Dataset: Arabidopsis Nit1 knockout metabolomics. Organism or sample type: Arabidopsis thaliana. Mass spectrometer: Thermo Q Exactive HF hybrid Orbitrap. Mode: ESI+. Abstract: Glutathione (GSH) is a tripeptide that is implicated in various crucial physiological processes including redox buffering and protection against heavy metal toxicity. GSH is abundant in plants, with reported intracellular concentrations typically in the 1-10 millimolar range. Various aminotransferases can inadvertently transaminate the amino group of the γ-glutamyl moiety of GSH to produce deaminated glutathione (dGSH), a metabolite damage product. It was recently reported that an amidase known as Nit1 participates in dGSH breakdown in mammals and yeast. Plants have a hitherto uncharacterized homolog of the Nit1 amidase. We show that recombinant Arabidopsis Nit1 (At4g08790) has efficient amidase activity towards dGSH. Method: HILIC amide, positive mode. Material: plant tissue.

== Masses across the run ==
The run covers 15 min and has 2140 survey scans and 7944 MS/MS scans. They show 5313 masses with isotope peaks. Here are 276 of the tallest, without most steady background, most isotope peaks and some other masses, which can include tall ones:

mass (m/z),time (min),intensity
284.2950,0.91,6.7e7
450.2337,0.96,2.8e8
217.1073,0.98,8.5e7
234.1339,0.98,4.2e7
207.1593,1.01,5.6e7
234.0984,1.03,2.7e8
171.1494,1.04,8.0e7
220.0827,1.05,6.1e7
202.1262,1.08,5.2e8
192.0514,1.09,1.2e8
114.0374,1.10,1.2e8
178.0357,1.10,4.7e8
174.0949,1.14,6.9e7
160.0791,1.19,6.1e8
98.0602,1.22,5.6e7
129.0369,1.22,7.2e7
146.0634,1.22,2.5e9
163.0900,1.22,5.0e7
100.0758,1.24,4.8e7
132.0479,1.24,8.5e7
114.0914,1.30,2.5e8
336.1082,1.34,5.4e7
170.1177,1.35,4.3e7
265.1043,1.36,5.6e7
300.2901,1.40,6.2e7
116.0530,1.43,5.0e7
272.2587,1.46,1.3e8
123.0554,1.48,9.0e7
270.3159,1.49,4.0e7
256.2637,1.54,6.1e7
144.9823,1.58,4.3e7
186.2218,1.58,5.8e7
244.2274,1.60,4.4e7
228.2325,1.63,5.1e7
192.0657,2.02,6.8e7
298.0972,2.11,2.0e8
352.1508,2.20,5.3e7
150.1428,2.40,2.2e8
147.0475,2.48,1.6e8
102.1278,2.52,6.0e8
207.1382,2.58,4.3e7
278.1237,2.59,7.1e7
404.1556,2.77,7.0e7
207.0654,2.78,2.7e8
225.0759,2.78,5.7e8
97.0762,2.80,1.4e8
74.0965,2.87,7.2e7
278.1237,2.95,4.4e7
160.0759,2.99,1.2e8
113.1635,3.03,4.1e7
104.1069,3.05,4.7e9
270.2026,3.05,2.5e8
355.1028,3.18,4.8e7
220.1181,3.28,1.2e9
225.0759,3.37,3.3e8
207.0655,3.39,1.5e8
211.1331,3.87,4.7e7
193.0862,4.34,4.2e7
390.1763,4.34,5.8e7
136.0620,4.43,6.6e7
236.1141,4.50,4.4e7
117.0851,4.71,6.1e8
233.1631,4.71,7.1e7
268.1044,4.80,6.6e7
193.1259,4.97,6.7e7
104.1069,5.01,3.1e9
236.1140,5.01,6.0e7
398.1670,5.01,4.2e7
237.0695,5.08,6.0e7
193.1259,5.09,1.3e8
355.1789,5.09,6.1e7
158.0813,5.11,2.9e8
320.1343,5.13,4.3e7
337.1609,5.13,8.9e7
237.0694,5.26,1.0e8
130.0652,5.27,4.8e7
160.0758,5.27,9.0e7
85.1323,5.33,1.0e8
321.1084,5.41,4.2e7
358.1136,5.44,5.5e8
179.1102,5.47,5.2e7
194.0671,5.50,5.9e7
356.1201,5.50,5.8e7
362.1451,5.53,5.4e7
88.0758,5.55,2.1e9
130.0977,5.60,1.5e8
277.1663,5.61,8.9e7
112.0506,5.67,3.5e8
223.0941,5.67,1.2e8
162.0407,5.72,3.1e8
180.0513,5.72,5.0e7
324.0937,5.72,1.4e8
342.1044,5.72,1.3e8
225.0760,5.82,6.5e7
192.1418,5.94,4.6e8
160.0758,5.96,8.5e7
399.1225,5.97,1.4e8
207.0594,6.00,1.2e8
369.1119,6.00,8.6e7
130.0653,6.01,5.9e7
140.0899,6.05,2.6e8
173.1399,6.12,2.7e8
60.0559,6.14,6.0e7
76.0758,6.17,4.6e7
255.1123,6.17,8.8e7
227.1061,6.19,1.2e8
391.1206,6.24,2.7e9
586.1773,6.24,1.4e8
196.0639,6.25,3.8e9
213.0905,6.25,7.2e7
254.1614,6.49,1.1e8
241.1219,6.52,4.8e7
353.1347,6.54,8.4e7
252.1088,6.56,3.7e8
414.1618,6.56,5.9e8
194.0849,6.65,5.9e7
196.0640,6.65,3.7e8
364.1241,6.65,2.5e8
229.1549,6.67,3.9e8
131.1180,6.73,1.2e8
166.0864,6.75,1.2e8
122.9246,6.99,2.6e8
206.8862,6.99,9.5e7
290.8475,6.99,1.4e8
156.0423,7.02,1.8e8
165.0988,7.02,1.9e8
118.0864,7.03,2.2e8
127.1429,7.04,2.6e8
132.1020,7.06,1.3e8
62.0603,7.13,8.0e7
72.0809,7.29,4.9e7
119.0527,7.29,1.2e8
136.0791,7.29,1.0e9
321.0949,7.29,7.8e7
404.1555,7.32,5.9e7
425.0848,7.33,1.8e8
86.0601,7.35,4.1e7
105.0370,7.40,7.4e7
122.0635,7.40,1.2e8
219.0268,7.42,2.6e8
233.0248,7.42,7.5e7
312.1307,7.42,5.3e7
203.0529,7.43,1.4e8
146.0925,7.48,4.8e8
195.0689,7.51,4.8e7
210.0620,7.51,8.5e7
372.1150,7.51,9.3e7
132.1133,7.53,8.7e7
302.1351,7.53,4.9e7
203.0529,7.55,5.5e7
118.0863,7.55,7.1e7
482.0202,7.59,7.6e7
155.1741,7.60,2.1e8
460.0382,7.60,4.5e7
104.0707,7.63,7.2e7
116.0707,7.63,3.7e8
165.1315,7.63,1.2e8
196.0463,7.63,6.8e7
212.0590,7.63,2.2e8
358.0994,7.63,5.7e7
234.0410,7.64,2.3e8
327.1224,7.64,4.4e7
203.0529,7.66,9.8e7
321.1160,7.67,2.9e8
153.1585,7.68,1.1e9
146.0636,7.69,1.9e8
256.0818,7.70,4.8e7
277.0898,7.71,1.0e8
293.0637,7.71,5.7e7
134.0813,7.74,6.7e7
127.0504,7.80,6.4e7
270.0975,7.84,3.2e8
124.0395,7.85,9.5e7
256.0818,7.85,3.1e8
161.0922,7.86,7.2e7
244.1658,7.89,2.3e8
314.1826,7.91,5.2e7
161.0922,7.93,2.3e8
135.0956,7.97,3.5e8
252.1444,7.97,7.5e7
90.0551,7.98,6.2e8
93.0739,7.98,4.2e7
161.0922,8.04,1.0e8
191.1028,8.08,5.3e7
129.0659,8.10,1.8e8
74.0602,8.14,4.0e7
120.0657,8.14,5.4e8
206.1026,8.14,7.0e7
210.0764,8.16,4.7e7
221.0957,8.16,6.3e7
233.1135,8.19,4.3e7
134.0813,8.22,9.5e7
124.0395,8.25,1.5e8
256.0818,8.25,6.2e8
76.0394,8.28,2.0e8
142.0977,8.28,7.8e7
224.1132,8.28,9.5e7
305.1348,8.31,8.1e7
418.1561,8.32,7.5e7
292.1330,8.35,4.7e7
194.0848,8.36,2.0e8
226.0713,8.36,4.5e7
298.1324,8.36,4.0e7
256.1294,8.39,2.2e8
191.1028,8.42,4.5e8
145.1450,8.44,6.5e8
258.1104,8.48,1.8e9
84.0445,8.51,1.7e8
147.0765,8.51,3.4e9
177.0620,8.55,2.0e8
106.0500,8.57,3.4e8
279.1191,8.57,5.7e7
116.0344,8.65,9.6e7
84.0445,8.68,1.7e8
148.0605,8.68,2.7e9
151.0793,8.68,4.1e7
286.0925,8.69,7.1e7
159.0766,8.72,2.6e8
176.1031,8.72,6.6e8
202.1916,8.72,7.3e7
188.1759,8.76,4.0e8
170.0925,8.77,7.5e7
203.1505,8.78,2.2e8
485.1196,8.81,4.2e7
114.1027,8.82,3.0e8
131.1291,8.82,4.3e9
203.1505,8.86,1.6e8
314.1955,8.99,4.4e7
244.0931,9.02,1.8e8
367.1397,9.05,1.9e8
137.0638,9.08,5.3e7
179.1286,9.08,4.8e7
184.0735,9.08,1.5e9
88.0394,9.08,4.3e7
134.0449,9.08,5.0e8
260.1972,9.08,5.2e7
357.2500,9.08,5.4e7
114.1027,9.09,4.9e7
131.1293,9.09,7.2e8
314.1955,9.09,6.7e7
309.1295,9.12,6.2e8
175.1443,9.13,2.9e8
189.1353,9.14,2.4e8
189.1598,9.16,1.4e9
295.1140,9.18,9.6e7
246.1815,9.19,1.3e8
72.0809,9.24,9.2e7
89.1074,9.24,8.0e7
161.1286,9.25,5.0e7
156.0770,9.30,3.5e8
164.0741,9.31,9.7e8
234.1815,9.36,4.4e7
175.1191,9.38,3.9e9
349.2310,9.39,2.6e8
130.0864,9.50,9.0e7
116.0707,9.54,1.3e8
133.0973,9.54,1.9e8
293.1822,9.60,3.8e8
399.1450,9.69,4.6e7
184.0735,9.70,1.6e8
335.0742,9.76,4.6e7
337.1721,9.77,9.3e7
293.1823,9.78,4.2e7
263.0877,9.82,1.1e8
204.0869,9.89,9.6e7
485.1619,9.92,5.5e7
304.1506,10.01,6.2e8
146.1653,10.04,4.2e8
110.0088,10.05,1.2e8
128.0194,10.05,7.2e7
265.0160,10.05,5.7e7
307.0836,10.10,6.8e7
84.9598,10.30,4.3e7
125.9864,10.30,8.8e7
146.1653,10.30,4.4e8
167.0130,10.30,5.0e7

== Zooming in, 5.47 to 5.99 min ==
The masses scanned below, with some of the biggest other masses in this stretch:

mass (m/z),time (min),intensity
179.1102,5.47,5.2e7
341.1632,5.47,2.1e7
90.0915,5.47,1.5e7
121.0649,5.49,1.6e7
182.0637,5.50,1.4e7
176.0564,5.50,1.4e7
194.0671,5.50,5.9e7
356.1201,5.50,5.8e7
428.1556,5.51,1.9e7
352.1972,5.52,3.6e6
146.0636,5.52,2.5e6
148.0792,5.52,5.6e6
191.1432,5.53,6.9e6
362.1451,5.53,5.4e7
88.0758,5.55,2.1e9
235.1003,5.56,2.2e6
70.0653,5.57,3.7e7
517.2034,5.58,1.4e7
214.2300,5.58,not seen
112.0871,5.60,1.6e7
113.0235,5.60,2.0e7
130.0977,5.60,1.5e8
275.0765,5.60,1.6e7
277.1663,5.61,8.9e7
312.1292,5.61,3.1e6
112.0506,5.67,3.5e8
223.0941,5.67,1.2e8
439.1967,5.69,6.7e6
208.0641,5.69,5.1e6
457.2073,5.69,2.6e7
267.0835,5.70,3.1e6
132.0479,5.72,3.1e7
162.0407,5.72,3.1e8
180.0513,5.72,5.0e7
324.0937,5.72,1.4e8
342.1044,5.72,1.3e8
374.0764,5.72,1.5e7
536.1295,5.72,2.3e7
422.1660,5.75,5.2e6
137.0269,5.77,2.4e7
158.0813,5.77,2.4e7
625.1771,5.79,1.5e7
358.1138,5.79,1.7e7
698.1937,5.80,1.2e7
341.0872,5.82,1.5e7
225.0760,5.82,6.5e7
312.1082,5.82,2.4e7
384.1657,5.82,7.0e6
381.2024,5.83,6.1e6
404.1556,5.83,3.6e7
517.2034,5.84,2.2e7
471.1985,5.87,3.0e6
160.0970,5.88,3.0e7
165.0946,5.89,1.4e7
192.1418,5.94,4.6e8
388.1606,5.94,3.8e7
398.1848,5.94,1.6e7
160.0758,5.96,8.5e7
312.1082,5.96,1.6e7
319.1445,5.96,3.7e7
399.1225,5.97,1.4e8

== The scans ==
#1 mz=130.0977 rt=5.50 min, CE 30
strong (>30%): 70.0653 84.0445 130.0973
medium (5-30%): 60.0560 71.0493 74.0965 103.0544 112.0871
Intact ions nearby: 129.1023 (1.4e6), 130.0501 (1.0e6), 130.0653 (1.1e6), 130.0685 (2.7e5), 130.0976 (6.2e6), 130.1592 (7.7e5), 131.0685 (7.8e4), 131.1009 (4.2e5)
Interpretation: Ion formula C5H12N3O+; adduct and structure open. May be an in-source fragment. Confidence 1.00.
Peak formulas, by exact mass:
- 130.0973 precursor
- 112.0871 C5H10N3+ (loss of H2O)
- 84.0445 C4H6NO+ (loss of CH6N2)
- 74.0965 C4H12N+ (loss of CN2O)
- 71.0493 C4H7O+ (loss of CH5N3)
- 70.0653 C4H8N+ (loss of CH4N2O)

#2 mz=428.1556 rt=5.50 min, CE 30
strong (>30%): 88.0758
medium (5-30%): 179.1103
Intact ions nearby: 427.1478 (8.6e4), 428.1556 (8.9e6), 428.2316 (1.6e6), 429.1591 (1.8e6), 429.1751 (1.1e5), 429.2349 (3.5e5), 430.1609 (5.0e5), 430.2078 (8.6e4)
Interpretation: Low-mass fragments fit 88.0758 C4H10NO+. Formula: undetermined. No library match.

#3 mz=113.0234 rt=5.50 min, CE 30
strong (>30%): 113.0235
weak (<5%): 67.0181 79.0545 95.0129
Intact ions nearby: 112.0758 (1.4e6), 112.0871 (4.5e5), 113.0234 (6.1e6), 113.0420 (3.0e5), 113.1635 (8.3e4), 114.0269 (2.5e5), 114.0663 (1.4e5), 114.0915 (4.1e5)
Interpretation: C5H5O3+; most likely C5H4O3 as [M+H]+. No structure assigned. Confidence 0.97.
Peak formulas, by exact mass:
- 113.0235 precursor
- 95.0129 C5H3O2+ (loss of H2O)
- 67.0181 C4H3O+ (loss of CH2O2)
Structure candidates for C5H4O3 [M+H]+, most likely first:
- 3-Hydroxy-4H-pyran-4-one, O=c1ccocc1O (11%)
- 3-hydroxy-2H-pyran-2-one, O=c1occcc1O (4%)
- 5-hydroxypyran-2-one, O=c1ccc(O)co1 (4%)
- not listed (81%)

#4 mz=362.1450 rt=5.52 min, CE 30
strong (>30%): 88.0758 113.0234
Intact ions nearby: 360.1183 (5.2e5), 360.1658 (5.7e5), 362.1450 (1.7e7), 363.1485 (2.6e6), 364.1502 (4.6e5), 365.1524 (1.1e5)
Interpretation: Best ion formula, uncertain: C15H24NO9+. Confidence 0.67.
Peak formulas, by exact mass:
- 113.0234 C5H5O3+
- 88.0758 C4H10NO+

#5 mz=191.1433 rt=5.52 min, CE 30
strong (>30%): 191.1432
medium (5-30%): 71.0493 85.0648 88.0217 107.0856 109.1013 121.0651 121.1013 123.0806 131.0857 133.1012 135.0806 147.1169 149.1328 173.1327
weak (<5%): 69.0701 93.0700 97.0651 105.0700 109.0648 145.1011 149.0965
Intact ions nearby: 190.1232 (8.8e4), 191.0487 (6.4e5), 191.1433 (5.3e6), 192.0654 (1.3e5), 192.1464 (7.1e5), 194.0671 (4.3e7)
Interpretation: Ion formula C13H19O+; adduct and structure open. Confidence 1.00.
Peak formulas, by exact mass:
- 191.1432 precursor
- 173.1327 C13H17+ (loss of H2O)
- 149.1328 C11H17+ (loss of C2H2O)
- 149.0965 C10H13O+ (loss of C3H6)
- 147.1169 C11H15+ (loss of C2H4O)
- 145.1011 C11H13+ (loss of C2H6O)
- 135.0806 C9H11O+ (loss of C4H8)
- 133.1012 C10H13+ (loss of C3H6O)
- 131.0857 C10H11+ (loss of C3H8O)
- 123.0806 C8H11O+ (loss of C5H8)
- 121.1013 C9H13+ (loss of C4H6O)
- 121.0651 C8H9O+ (loss of C5H10)
- 109.1013 C8H13+ (loss of C5H6O)
- 109.0648 C7H9O+ (loss of C6H10)
- 107.0856 C8H11+ (loss of C5H8O)
- 105.0700 C8H9+ (loss of C5H10O)
- 97.0651 C6H9O+ (loss of C7H10)
- 93.0700 C7H9+ (loss of C6H10O)
- 85.0648 C5H9O+
- 71.0493 C4H7O+
- 69.0701 C5H9+

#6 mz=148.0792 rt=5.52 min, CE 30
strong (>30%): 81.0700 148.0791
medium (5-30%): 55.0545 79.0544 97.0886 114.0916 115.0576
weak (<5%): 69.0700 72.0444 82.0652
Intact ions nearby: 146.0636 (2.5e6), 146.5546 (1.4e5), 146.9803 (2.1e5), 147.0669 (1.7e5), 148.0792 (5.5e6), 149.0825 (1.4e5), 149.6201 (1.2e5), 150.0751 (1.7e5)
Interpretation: Best ion formula, uncertain: C6H14NOS+. Confidence 0.90.
Peak formulas, by exact mass:
- 148.0791 precursor
- 114.0916 C6H12NO+ (loss of H2S)
- 82.0652 C5H8N+
- 81.0700 C6H9+
- 79.0544 C6H7+
- 72.0444 C3H6NO+ (loss of C3H8S)
- 69.0700 C5H9+ (loss of CH5NOS)
- 55.0545 C4H7+ (loss of C2H7NOS)

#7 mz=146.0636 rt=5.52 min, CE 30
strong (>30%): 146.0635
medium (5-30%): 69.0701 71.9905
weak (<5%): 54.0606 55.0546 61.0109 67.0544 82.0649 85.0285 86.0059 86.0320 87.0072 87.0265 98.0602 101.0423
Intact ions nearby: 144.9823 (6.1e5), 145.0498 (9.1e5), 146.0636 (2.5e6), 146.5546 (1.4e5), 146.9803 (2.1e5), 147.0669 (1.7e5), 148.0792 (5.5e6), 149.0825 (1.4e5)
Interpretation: Ion formula C6H12NOS+; adduct and structure open. Confidence 0.99.
Peak formulas, by exact mass:
- 146.0635 precursor
- 101.0423 C5H9S+ (loss of CH3NO)
- 98.0602 C5H8NO+ (loss of CH4S)
- 87.0265 C4H7S+ (loss of C2H5NO)
- 86.0059 C3H4NS+ (loss of C3H8O)
- 82.0649 C5H8N+ (loss of CH4OS)
- 71.9905 C2H2NS+ (loss of C4H10O)
- 69.0701 C5H9+ (loss of CH3NOS)
- 67.0544 C5H7+ (loss of CH5NOS)
- 61.0109 C2H5S+ (loss of C4H7NO)
- 55.0546 C4H7+ (loss of C2H5NOS)

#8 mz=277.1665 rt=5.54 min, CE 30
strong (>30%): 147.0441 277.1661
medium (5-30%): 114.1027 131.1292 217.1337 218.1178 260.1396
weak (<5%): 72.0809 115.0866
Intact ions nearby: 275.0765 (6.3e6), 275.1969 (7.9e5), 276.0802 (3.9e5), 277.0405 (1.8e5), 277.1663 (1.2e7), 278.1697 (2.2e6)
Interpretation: [M+H]+ of C14H20N4O2. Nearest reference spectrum Coumaroyl agmatine, NC(N)=NCCCCNC(=O)C=Cc1ccc(O)cc1; the fit is partial, so an isomer is as likely.
Peak formulas, by exact mass:
- 277.1661 precursor
- 260.1396 C14H18N3O2+ (loss of NH3)
- 218.1178 C13H16NO2+ (loss of CH5N3)
- 217.1337 C13H17N2O+ (loss of CH4N2O)
- 147.0441 C9H7O2+
- 131.1292 C5H15N4+
- 115.0866 C5H11N2O+
- 114.1027 C5H12N3+
- 72.0809 C4H10N+

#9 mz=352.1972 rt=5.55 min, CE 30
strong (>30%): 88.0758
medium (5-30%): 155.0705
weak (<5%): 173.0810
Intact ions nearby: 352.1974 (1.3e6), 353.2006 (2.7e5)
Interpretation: Ion formula C15H30NO8+; adduct and structure open. Confidence 0.96.
Peak formulas, by exact mass:
- 173.0810 C8H13O4+
- 155.0705 C8H11O3+
- 88.0758 C4H10NO+

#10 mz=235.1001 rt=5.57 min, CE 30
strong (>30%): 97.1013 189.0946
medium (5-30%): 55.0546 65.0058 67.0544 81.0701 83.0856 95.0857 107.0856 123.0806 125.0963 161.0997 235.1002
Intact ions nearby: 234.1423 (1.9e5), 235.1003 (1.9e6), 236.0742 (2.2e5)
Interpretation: C10H19O4S+; most likely C10H18O4S as [M+H]+. No structure assigned. Confidence 0.98.
Peak formulas, by exact mass:
- 235.1002 precursor
- 189.0946 C9H17O2S+ (loss of CH2O2)
- 161.0997 C8H17OS+ (loss of C2H2O3)
- 125.0963 C8H13O+
- 123.0806 C8H11O+
- 107.0856 C8H11+
- 97.1013 C7H13+
- 95.0857 C7H11+
- 83.0856 C6H11+
- 81.0701 C6H9+
- 67.0544 C5H7+
- 65.0058 CH5OS+
- 55.0546 C4H7+

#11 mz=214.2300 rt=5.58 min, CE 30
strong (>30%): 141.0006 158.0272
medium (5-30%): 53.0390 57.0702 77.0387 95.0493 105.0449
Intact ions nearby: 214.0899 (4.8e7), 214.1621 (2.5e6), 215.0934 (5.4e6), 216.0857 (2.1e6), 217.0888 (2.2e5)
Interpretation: Low-mass fragments fit 57.0702 C4H9+. Formula: undetermined. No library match.

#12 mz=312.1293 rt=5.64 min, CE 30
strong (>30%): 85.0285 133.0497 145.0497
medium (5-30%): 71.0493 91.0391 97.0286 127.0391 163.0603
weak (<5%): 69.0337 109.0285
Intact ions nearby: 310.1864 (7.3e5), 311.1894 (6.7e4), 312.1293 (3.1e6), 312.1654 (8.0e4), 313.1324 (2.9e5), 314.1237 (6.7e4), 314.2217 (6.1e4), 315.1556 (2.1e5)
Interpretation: C11H22NO9+; most likely C11H18O9 as [M+NH4]+. No structure assigned. Confidence 0.99. Likely class: Organooxygen compounds.
Peak formulas, by exact mass:
- 163.0603 C6H11O5+
- 145.0497 C6H9O4+
- 133.0497 C5H9O4+
- 127.0391 C6H7O3+
- 109.0285 C6H5O2+
- 97.0286 C5H5O2+
- 91.0391 C3H7O3+
- 85.0285 C4H5O2+
- 71.0493 C4H7O+
- 69.0337 C4H5O+

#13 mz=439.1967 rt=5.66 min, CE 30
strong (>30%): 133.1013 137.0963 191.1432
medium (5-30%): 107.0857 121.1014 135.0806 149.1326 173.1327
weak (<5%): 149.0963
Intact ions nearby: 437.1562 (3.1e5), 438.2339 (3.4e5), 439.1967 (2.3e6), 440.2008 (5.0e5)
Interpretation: Ion formula C22H31O9+; adduct and structure open. Confidence 0.94.
Peak formulas, by exact mass:
- 191.1432 C13H19O+
- 173.1327 C13H17+
- 149.1326 C11H17+
- 149.0963 C10H13O+
- 137.0963 C9H13O+
- 135.0806 C9H11O+
- 133.1013 C10H13+
- 121.1014 C9H13+
- 107.0857 C8H11+

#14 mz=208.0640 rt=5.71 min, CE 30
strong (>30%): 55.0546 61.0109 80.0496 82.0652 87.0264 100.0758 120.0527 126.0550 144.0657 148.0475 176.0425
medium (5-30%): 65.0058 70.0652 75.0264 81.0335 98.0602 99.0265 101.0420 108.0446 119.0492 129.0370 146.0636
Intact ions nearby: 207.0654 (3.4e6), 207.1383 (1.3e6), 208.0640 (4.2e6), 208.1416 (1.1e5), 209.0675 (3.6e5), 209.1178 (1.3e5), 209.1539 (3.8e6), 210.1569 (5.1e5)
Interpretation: C7H14NO4S+; most likely C7H13NO4S as [M+H]+. No structure assigned. Confidence 0.75.
Peak formulas, by exact mass:
- 146.0636 C6H12NOS+ (loss of CH2O3)
- 144.0657 C6H10NO3+ (loss of CH4OS)
- 129.0370 C6H9OS+ (loss of CH5NO3)
- 126.0550 C6H8NO2+
- 108.0446 C6H6NO+
- 101.0420 C5H9S+
- 100.0758 C5H10NO+
- 99.0265 C5H7S+
- 98.0602 C5H8NO+
- 87.0264 C4H7S+
- 82.0652 C5H8N+
- 81.0335 C5H5O+
- 80.0496 C5H6N+
- 75.0264 C3H7S+
- 70.0652 C4H8N+
- 65.0058 CH5OS+
- 61.0109 C2H5S+
- 55.0546 C4H7+

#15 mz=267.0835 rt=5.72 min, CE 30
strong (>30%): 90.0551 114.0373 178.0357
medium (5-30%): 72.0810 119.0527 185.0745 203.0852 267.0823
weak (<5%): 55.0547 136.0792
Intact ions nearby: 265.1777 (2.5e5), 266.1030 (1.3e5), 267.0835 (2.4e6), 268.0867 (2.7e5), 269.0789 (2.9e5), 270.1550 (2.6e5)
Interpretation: C9H19N2O3S2+; most likely C9H18N2O3S2 as [M+H]+. No structure assigned. Confidence 0.99. Likely class: Carboxylic acids and derivatives.
Peak formulas, by exact mass:
- 267.0823 precursor
- 203.0852 C8H15N2O2S+ (loss of CH4OS)
- 185.0745 C8H13N2OS+
- 178.0357 C6H12NOS2+ (loss of C3H7NO2)
- 136.0792 C5H14NOS+
- 119.0527 C5H11OS+
- 114.0373 C5H8NS+
- 90.0551 C3H8NO2+
- 72.0810 C4H10N+
- 55.0547 C4H7+
Structure candidates for C9H18N2O3S2 [M+H]+, most likely first:
- CC(NC(=S)NCCCC[S+](C)[O-])C(=O)O (in silico) (11%)
- not listed (89%)

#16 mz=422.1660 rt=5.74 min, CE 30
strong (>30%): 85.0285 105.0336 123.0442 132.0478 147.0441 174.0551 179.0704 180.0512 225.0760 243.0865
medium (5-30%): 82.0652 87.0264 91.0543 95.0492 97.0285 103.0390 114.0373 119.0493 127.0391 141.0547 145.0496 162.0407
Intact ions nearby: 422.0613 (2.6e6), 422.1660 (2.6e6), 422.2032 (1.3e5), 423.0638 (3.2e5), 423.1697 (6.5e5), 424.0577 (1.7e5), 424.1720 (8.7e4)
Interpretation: Ion formula C17H28NO11+; adduct and structure open. Confidence 0.99.
Peak formulas, by exact mass:
- 243.0865 C11H15O6+
- 225.0760 C11H13O5+
- 180.0512 C5H10NO6+
- 179.0704 C10H11O3+
- 174.0551 C10H8NO2+
- 162.0407 C5H8NO5+
- 147.0441 C9H7O2+
- 145.0496 C6H9O4+
- 141.0547 C7H9O3+
- 127.0391 C6H7O3+
- 123.0442 C7H7O2+
- 119.0493 C8H7O+
- 105.0336 C7H5O+
- 103.0390 C4H7O3+
- 97.0285 C5H5O2+
- 95.0492 C6H7O+
- 91.0543 C7H7+
- 85.0285 C4H5O2+

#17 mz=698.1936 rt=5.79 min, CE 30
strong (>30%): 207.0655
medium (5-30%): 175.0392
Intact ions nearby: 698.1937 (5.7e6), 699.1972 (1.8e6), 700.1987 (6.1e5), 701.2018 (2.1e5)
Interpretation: C30H36NO18+; most likely C30H32O18 as [M+NH4]+. No structure assigned. Confidence 0.87.
Peak formulas, by exact mass:
- 207.0655 C11H11O4+
- 175.0392 C10H7O3+

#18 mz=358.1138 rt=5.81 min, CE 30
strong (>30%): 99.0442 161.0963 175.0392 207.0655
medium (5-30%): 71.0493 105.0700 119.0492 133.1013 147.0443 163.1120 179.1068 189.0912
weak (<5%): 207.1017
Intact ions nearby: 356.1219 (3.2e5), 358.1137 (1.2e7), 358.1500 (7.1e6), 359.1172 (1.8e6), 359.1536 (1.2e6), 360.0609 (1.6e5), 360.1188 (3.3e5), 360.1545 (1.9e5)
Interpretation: Likely Sinapoyl malate, COc1cc(C=CC(=O)OC(CC(=O)O)C(=O)O)cc(OC)c1O (C15H16O9, [M+NH4]+). Confidence 0.71. Likely class: Cinnamic acids and derivatives. This ion alone may not settle the call.
Peak formulas, by exact mass:
- 207.1017 C12H15O3+
- 207.0655 C11H11O4+ (piece *C(=O)C=Cc1cc(OC)c(O)c(OC)c1)
- 189.0912 C12H13O2+
- 179.1068 C11H15O2+
- 175.0392 C10H7O3+
- 163.1120 C11H15O+
- 161.0963 C11H13O+
- 147.0443 C9H7O2+ coumaroyl acylium
- 133.1013 C10H13+
- 119.0492 C8H7O+
- 105.0700 C8H9+
- 99.0442 C5H7O2+
- 71.0493 C4H7O+

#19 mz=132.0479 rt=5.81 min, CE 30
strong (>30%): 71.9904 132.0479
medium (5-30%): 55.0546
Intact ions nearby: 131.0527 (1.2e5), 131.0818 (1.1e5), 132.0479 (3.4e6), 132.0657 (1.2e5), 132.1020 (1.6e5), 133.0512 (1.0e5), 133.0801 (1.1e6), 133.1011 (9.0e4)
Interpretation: C5H10NOS+; most likely C5H9NOS as [M+H]+. No structure assigned. Confidence 0.82.
Peak formulas, by exact mass:
- 132.0479 precursor
- 71.9904 C2H2NS+ (loss of C3H8O)
- 55.0546 C4H7+ (loss of CH3NOS)
Structure candidates for C5H9NOS [M+H]+, most likely first:
- 4-isothiocyanatobutan-1-ol, OCCCCN=C=S (12%)
- 3-isothiocyanato-2-methylpropan-1-ol, CC(CO)CN=C=S (in silico) (3%)
- not listed (85%)

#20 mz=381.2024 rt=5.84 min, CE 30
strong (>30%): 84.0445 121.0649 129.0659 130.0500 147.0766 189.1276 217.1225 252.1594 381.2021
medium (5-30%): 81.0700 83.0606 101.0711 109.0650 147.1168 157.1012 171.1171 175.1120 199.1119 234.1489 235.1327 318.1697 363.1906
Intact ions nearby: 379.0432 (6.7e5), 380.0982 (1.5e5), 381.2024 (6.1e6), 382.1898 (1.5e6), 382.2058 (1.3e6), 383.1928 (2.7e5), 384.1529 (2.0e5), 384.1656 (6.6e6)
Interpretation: C19H29N2O6+; most likely C19H28N2O6 as [M+H]+. No structure assigned. Confidence 0.76.
Peak formulas, by exact mass:
- 381.2021 precursor
- 318.1697 C18H24NO4+ (loss of CH5NO2)
- 252.1594 C14H22NO3+
- 235.1327 C14H19O3+
- 234.1489 C14H20NO2+
- 217.1225 C14H17O2+
- 199.1119 C14H15O+
- 189.1276 C13H17O+
- 175.1120 C12H15O+
- 171.1171 C13H15+
- 157.1012 C12H13+
- 147.1168 C11H15+
- 147.0766 C5H11N2O3+
- 130.0500 C5H8NO3+
- 129.0659 C5H9N2O2+
- 121.0649 C8H9O+
- 109.0650 C7H9O+
- 101.0711 C4H9N2O+
- 84.0445 C4H6NO+
- 83.0606 C4H7N2+
- 81.0700 C6H9+

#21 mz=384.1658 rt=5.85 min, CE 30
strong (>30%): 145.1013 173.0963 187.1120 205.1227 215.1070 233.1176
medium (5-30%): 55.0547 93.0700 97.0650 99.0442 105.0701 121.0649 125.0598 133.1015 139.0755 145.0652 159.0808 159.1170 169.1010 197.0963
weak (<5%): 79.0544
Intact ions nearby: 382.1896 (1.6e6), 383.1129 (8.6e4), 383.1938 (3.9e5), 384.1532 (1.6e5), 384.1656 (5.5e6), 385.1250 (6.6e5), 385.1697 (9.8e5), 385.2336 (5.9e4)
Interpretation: C18H26NO8+; most likely C18H22O8 as [M+NH4]+. No structure assigned. Confidence 0.76.
Peak formulas, by exact mass:
- 233.1176 C14H17O3+
- 215.1070 C14H15O2+
- 205.1227 C13H17O2+
- 197.0963 C14H13O+
- 187.1120 C13H15O+
- 173.0963 C12H13O+
- 169.1010 C13H13+
- 159.1170 C12H15+
- 159.0808 C11H11O+
- 145.1013 C11H13+
- 145.0652 C10H9O+
- 139.0755 C8H11O2+
- 133.1015 C10H13+
- 125.0598 C7H9O2+
- 121.0649 C8H9O+
- 105.0701 C8H9+
- 99.0442 C5H7O2+
- 97.0650 C6H9O+
- 93.0700 C7H9+
- 79.0544 C6H7+
- 55.0547 C4H7+

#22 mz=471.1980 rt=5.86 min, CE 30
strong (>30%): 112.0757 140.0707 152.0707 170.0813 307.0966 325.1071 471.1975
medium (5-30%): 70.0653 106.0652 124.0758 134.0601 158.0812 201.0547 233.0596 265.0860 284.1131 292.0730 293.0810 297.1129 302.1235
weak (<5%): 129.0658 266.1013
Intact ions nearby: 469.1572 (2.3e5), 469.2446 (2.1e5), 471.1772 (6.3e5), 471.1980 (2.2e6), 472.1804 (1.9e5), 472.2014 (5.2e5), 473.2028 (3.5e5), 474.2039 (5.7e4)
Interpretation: Formula C21H30N2O10 ([M+H]+), rings plus double bonds: 8. No structure assigned.
Peak formulas, by exact mass:
- 471.1975 precursor
- 325.1071 C19H17O5+
- 307.0966 C19H15O4+
- 302.1235 C13H20NO7+
- 297.1129 C18H17O4+
- 293.0810 C18H13O4+
- 284.1131 C13H18NO6+
- 233.0596 C16H9O2+
- 201.0547 C12H9O3+
- 170.0813 C8H12NO3+
- 158.0812 C7H12NO3+
- 152.0707 C8H10NO2+
- 140.0707 C7H10NO2+
- 134.0601 C8H8NO+
- 129.0658 C5H9N2O2+
- 124.0758 C7H10NO+
- 112.0757 C6H10NO+
- 106.0652 C7H8N+
- 70.0653 C4H8N+

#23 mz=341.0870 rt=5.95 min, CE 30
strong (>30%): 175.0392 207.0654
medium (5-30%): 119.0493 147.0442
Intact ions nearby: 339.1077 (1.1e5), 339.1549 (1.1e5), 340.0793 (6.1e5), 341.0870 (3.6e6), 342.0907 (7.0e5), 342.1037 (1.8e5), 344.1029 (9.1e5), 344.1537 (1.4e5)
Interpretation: Comes out with scan 18, and together they fit one molecule, C15H16O9, as [M+NH4]+ there and [M+H]+ here. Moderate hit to Sinapoyl malate, COc1cc(C=CC(=O)OC(CC(=O)O)C(=O)O)cc(OC)c1O; C15H16O9 as [M+H]+. The formula is firmer than the structure.
Peak formulas, by exact mass:
- 207.0654 C11H11O4+
- 175.0392 C10H7O3+
- 147.0442 C9H7O2+
- 119.0493 C8H7O+

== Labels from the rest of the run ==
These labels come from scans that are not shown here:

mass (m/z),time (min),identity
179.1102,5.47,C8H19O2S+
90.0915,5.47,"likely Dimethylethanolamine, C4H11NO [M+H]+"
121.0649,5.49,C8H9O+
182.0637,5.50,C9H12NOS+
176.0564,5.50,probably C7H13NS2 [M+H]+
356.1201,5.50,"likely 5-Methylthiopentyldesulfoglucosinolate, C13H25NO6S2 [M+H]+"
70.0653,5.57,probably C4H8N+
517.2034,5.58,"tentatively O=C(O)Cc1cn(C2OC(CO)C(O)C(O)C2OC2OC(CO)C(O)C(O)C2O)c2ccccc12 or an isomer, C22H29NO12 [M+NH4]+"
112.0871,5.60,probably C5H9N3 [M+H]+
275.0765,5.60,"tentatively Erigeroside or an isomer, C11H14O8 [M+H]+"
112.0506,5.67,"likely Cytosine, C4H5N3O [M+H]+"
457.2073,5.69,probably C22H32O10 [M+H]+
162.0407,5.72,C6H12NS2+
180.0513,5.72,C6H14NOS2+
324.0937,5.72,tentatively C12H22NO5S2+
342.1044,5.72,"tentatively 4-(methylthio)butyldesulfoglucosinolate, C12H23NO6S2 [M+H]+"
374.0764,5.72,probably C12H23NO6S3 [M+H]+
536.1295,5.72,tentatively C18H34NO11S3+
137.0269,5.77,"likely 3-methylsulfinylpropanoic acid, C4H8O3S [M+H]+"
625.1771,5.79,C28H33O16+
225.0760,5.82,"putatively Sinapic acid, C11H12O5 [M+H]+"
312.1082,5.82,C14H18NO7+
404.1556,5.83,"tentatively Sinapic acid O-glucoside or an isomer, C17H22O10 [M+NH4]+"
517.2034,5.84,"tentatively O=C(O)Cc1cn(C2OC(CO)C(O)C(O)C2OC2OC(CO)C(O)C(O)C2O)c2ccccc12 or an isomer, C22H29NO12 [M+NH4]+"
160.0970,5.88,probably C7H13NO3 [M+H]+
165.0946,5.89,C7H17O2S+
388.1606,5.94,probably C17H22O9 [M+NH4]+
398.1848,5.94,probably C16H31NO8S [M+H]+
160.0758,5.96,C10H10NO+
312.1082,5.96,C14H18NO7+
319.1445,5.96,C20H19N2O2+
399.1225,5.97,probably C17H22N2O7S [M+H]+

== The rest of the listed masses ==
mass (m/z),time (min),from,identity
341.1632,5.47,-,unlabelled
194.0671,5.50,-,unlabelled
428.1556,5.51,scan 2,unlabelled
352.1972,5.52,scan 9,C15H30NO8+
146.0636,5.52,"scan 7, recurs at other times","C6H12NOS+ (perhaps background, or a peak's tail)"
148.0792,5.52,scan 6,tentatively C6H14NOS+
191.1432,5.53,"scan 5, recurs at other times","C13H19O+ (perhaps background, or a peak's tail)"
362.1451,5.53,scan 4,tentatively C15H24NO9+
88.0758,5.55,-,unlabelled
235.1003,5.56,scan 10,probably C10H18O4S [M+H]+
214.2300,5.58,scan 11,unlabelled
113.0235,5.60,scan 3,probably C5H4O3 [M+H]+
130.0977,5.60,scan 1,C5H12N3O+
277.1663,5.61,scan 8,"tentatively Coumaroyl agmatine or an isomer, C14H20N4O2 [M+H]+"
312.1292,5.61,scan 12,probably C11H18O9 [M+NH4]+
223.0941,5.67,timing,probably [2M+H]+ of the molecule that gives 112.0506 (likely Cytosine)
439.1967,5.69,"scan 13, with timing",probably [M+H-H2O]+ of the molecule that gives 457.2073 (C22H32O10)
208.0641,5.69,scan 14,probably C7H13NO4S [M+H]+
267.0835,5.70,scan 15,probably C9H18N2O3S2 [M+H]+
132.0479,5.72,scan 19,probably C5H9NOS [M+H]+
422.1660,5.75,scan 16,C17H28NO11+
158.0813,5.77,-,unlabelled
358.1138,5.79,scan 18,"likely Sinapoyl malate, C15H16O9 [M+NH4]+"
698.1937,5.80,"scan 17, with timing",probably [2M+NH4]+ of the molecule that gives 358.1138 (likely Sinapoyl malate)
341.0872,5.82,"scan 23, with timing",probably [M+H]+ of the molecule that gives 358.1138 (likely Sinapoyl malate)
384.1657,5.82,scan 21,probably C18H22O8 [M+NH4]+
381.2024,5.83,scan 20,probably C19H28N2O6 [M+H]+
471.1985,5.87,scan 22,probably C21H30N2O10 [M+H]+
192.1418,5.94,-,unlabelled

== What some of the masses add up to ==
- At 5.67 min, 2 masses probably come from one molecule, likely Cytosine (C4H5N3O): 112.0506 [M+H]+ and 223.0941 [2M+H]+.
- At 5.69 min, 2 masses probably come from one molecule, C22H32O10: 457.2073 [M+H]+ and 439.1967 [M+H-H2O]+.
- At 5.79 min, 3 masses probably come from one molecule, likely Sinapoyl malate (C15H16O9): 358.1138 [M+NH4]+, 341.0872 [M+H]+ and 698.1937 [2M+NH4]+.